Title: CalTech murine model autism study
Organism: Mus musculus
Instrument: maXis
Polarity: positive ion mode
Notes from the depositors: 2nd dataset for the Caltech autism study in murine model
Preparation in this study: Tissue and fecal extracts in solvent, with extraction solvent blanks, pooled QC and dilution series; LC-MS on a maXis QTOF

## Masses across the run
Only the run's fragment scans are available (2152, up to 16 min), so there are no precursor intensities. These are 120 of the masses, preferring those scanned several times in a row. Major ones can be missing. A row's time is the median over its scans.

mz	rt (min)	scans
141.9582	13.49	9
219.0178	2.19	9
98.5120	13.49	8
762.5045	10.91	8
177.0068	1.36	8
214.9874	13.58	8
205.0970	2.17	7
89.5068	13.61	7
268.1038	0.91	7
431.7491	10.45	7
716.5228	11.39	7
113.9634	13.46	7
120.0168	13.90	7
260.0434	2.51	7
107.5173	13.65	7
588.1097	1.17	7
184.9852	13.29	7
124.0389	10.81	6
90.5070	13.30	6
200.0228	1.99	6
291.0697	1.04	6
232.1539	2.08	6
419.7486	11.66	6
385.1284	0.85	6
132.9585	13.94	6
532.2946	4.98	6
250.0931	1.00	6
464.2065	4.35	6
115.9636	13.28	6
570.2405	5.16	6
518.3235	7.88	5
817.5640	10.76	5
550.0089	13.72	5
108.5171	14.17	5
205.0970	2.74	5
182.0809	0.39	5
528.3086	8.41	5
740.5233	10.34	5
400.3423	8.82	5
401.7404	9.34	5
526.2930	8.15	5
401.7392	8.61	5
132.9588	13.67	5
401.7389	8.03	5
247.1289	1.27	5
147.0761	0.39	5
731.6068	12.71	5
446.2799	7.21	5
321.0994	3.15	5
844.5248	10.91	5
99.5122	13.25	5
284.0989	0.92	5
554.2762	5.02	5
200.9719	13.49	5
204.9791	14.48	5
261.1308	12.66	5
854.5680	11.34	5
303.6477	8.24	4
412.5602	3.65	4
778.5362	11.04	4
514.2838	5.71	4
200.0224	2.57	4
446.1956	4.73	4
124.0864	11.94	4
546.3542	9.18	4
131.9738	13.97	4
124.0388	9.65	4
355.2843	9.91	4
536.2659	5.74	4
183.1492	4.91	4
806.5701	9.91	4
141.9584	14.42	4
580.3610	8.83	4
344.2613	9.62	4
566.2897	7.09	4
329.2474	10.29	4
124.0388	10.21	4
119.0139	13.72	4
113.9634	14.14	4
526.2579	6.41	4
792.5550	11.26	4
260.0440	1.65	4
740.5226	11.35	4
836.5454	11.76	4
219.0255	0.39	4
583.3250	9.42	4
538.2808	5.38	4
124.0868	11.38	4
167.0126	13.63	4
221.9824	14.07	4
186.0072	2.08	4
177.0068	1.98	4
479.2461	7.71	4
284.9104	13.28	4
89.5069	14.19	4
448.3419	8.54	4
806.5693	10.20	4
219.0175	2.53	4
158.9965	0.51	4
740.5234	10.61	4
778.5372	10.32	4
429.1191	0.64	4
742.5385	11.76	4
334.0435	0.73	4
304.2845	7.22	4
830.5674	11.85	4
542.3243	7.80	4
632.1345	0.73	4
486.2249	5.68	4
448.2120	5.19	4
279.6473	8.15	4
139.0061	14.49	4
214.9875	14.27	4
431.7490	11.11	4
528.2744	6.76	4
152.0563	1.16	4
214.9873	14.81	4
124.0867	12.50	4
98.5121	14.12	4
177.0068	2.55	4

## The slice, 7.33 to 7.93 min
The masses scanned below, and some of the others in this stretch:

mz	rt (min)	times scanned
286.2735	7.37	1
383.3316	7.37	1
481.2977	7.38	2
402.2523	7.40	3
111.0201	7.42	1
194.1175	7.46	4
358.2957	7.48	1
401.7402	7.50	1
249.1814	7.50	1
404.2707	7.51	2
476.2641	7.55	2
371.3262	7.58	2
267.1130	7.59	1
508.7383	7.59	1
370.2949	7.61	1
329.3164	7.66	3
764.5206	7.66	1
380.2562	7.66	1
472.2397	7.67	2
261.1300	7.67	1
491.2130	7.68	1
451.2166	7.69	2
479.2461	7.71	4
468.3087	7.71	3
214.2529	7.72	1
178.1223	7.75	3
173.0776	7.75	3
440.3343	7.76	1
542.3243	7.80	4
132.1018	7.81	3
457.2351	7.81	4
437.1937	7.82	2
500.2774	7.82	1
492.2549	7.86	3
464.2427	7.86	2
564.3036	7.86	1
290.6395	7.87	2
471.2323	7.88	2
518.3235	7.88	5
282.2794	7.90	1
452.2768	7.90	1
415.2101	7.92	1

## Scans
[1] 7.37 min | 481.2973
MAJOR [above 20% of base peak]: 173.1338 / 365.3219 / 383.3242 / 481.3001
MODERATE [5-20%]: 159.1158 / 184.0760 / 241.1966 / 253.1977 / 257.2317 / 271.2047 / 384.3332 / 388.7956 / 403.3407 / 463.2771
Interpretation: Tentative composition C27H45O5S+. This spectrum alone may not be enough to confirm it.

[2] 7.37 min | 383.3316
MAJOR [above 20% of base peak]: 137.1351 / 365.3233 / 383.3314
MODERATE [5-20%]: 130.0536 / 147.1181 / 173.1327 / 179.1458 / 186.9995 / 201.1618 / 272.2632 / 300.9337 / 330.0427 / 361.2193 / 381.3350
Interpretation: Tentative composition C27H43O+. Some main peaks are unassigned, so the spectrum may be mixed.

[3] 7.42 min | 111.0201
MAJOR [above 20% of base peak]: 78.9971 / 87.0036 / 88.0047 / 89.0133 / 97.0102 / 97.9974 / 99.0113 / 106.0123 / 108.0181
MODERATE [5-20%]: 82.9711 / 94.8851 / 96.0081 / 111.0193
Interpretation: No formula scored well. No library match.

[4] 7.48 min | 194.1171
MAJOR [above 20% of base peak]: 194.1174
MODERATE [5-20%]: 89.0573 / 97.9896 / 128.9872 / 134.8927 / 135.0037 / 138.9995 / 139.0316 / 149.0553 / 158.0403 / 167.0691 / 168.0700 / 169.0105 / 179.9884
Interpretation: Likely formula C11H15NO2 ([M+H]+, ion C11H16NO2+).

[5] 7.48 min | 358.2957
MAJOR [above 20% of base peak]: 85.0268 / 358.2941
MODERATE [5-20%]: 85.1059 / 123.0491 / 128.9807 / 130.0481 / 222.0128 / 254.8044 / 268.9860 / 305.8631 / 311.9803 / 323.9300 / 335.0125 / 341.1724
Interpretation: Tentative composition C20H40NO4+. A better scan would help confirm this. Some main peaks are unassigned, so the spectrum may be mixed.

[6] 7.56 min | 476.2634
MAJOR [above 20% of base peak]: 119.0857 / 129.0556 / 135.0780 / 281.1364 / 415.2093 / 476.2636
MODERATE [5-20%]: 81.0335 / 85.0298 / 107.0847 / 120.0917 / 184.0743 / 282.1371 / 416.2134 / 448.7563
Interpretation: No formula scored well. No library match.

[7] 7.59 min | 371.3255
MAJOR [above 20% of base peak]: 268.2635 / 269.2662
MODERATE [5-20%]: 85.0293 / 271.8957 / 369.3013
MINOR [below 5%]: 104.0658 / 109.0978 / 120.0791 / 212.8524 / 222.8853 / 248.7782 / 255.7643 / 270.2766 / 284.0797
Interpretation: Tentative composition C21H43N2O3+. Estimated probability 0.83.
Assigned peaks: 268.2635 C17H34NO+ | 85.0293 C4H5O2+

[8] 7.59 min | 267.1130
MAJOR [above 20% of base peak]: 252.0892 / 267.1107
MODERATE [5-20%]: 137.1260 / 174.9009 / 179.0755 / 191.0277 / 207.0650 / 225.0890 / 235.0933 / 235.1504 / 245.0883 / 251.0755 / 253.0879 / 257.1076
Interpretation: Likely formula C16H14N2O2 ([M+H]+, ion C16H15N2O2+). Estimated probability 0.84.
Assigned peaks: 267.1107 C16H15N2O2+ precursor | 252.0892 C15H12N2O2+•

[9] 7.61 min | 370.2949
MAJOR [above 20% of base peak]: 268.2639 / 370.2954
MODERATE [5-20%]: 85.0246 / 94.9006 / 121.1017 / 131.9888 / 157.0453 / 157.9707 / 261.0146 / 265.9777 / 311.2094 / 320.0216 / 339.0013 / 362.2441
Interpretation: Tentative composition C21H40NO4+.

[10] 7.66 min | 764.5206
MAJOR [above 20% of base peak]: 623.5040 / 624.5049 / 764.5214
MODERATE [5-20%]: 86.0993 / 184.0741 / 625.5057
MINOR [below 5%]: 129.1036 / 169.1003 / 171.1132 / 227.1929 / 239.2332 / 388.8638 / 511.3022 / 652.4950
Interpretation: Ion formula C43H75NO8P+; adduct and structure open. Estimated probability 0.98. Class: Glycerophospholipids.
Assigned peaks: 764.5214 C43H75NO8P+ precursor | 623.5040 C41H67O4+ | 184.0741 C5H15NO4P+

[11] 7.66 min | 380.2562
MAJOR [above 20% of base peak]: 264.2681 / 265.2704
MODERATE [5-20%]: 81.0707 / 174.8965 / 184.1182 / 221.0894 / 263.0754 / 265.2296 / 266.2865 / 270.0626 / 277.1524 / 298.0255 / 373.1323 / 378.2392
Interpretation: Ion formula C18H39NO5P+; adduct and structure open.

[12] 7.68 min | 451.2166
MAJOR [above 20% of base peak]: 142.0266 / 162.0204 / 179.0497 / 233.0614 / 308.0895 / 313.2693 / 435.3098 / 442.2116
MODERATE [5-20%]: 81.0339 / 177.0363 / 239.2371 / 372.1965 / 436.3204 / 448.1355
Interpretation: No formula scored well. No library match.

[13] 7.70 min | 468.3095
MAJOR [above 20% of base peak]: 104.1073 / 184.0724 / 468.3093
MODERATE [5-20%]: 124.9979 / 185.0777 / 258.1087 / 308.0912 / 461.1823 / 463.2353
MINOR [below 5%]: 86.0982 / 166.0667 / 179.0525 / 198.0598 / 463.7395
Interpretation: [M+H]+ of LPC 14:0, C22H46NO7P (rule-based lipid annotation).
Assigned peaks: 468.3093 C22H47NO7P+ precursor | 258.1087 C8H21NO6P+ | 184.0724 C5H15NO4P+ | 104.1073 C5H14NO+

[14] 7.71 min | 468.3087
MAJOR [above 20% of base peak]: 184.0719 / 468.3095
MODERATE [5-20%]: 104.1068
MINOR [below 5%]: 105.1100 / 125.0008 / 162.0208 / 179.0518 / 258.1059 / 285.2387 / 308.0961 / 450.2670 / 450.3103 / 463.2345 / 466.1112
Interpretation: Fragments are those of a lysophosphatidylcholine. Mass fits LPC 14:0, C22H46NO7P, as [M+H]+. The spectrum gives chain length, not branching or attachment site.
Assigned peaks: 468.3095 C22H47NO7P+ precursor | 184.0719 C5H15NO4P+ | 104.1068 C5H14NO+

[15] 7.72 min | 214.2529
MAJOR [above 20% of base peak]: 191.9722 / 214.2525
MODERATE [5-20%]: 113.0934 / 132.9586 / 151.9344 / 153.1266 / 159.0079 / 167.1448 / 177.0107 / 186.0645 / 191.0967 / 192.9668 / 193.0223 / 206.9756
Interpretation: Tentative composition C14H32N+. Some main peaks are unassigned, so the spectrum may be mixed.

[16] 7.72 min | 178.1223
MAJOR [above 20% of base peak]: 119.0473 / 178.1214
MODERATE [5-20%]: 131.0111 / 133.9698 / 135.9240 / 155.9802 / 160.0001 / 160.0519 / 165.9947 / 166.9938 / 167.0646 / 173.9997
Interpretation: Tentative composition C11H16NO+.

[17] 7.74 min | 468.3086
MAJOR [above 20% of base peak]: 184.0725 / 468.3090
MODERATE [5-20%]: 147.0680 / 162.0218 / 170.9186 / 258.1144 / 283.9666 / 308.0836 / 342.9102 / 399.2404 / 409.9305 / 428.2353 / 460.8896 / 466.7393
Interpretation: Tentative composition C22H47NO7P+. Estimated probability 0.89. Class: Glycerophospholipids.
Assigned peaks: 468.3090 C22H47NO7P+ precursor | 184.0725 C5H15NO4P+ | 147.0680 C9H9NO+•

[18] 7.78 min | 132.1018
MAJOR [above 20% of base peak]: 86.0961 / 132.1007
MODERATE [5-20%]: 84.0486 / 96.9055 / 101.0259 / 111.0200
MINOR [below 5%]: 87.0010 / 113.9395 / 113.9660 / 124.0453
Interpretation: Likely formula C6H13NO2 ([M+H]+, ion C6H14NO2+). Estimated probability 0.98. Class: Carboxylic acids and derivatives.
Ranked candidates for C6H13NO2 [M+H]+: Isoleucine, CCC(C)C(N)C(=O)O 0.19 | Leucine, CC(C)CC(N)C(=O)O 0.05 | something else 0.76
Assigned peaks: 132.1007 C6H14NO2+ precursor | 86.0961 C5H12N+ (CH2O2 lost)

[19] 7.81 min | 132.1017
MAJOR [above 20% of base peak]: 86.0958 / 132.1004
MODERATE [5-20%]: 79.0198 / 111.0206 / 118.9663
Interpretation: Likely formula C6H13NO2 ([M+H]+, ion C6H14NO2+). Estimated probability 0.98. Class: Carboxylic acids and derivatives.
Assigned peaks: 132.1004 C6H14NO2+ precursor | 86.0958 C5H12N+ (CH2O2 lost)

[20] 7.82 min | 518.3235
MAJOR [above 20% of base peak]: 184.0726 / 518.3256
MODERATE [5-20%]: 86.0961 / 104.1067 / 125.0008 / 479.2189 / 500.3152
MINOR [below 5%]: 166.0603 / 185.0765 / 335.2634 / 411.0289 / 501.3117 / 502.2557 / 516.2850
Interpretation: Lipid: LPC 18:3 (C26H48NO7P, [M+H]+).
Assigned peaks: 518.3256 C26H49NO7P+ precursor | 500.3152 C26H47NO6P+ (H2O lost) | 184.0726 C5H15NO4P+ | 104.1067 C5H14NO+ | 86.0961 C5H12N+

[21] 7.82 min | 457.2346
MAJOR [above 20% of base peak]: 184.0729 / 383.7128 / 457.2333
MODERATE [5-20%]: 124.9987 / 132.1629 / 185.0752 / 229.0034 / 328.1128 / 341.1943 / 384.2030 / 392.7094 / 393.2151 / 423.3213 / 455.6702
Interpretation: No formula scored well. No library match.

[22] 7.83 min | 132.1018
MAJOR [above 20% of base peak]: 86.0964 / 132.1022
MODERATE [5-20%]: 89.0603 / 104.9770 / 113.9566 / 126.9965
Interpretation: Likely formula C6H13NO2 ([M+H]+, ion C6H14NO2+). Estimated probability 0.98. Class: Carboxylic acids and derivatives.
Assigned peaks: 132.1022 C6H14NO2+ precursor | 89.0603 C4H9O2+ (C2H5N lost) | 86.0964 C5H12N+ (CH2O2 lost)

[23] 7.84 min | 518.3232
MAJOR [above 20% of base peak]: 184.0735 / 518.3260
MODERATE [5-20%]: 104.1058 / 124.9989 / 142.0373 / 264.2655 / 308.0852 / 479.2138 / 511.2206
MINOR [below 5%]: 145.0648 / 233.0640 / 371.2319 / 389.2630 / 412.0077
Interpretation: Level 3: LPC 18:3 | C26H48NO7P | [M+H]+.
Assigned peaks: 518.3260 C26H49NO7P+ precursor | 371.2319 C20H36O4P+ | 184.0735 C5H15NO4P+ | 145.0648 C10H9O+ | 124.9989 C2H6O4P+ | 104.1058 C5H14NO+

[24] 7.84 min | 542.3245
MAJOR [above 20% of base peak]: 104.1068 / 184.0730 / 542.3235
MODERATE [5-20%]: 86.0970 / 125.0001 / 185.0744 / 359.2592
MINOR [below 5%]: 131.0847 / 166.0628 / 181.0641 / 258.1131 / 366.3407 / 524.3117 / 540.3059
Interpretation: lysophosphatidylcholine; LPC 20:5; C28H48NO7P; [M+H]+.
Assigned peaks: 542.3235 C28H49NO7P+ precursor | 524.3117 C28H47NO6P+ (H2O lost) | 359.2592 C23H35O3+ | 184.0730 C5H15NO4P+ | 131.0847 C10H11+ | 125.0001 C2H6O4P+ | 104.1068 C5H14NO+ | 86.0970 C5H12N+

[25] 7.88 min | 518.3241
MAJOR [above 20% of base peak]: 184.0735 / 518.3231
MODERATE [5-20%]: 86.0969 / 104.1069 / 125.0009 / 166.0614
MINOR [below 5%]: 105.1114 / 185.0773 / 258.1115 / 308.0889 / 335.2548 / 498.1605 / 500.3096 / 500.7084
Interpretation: lysophosphatidylcholine; LPC 18:3; C26H48NO7P; [M+H]+.
Assigned peaks: 518.3231 C26H49NO7P+ precursor | 500.3096 C26H47NO6P+ (H2O lost) | 184.0735 C5H15NO4P+ | 104.1069 C5H14NO+ | 86.0969 C5H12N+

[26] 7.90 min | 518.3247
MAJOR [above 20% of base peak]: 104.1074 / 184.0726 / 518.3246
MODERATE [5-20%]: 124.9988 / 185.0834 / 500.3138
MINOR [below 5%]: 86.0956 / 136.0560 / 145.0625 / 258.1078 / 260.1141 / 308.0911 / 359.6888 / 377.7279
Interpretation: [M+H]+ of LPC 18:3, C26H48NO7P (rule-based lipid annotation).
Assigned peaks: 518.3246 C26H49NO7P+ precursor | 500.3138 C26H47NO6P+ (H2O lost) | 184.0726 C5H15NO4P+ | 124.9988 C2H6O4P+ | 104.1074 C5H14NO+ | 86.0956 C5H12N+

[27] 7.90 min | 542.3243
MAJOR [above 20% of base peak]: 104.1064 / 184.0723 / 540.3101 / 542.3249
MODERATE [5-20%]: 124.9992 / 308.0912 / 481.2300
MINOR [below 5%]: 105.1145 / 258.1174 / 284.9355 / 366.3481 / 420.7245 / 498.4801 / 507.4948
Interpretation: Lipid: LPC 20:5 (C28H48NO7P, [M+H]+).
Assigned peaks: 542.3249 C28H49NO7P+ precursor | 184.0723 C5H15NO4P+ | 124.9992 C2H6O4P+ | 104.1064 C5H14NO+

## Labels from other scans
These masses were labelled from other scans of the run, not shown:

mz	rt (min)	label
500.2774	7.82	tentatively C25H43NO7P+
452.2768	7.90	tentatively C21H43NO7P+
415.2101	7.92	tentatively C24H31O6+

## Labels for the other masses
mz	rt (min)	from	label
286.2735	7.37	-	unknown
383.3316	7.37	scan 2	tentatively C27H43O+ (the spectrum may be mixed)
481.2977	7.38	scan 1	tentatively C27H45O5S+
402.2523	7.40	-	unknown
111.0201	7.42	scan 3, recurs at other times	unknown (perhaps background, or a peak's tail)
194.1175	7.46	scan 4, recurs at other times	probably C11H15NO2 [M+H]+ (perhaps background, or a peak's tail)
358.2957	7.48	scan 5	tentatively C20H40NO4+ (the spectrum may be mixed)
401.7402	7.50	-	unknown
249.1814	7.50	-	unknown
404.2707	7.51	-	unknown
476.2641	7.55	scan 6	unknown
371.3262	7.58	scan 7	tentatively C21H43N2O3+
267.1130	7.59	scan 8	probably C16H14N2O2 [M+H]+
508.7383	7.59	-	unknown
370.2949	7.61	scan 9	tentatively C21H40NO4+
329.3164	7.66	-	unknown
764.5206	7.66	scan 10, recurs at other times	C43H75NO8P+ (perhaps background, or a peak's tail)
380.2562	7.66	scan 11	probably C18H39NO5P+
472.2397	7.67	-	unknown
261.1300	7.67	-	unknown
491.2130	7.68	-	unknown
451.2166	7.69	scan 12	unknown
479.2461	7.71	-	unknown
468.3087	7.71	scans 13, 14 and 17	LPC 14:0, C22H46NO7P [M+H]+
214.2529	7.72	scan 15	tentatively C14H32N+ (the spectrum may be mixed)
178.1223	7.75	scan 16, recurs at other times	tentatively C11H16NO+ (perhaps background, or a peak's tail)
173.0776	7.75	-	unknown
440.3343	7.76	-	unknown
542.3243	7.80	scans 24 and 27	LPC 20:5, C28H48NO7P [M+H]+
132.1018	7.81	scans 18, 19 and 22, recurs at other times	probably C6H13NO2 [M+H]+ (perhaps background, or a peak's tail)
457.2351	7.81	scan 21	unknown
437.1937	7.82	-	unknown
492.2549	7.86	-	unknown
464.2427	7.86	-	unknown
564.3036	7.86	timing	probably [M+Na]+ of the molecule that gives 542.3243 (LPC 20:5)
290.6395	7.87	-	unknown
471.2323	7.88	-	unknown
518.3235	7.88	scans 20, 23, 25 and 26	LPC 18:3, C26H48NO7P [M+H]+
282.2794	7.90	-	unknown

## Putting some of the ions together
- At 7.80 min, 2 masses probably come from one molecule, LPC 20:5 (C28H48NO7P): 542.3243 [M+H]+ and 564.3036 [M+Na]+.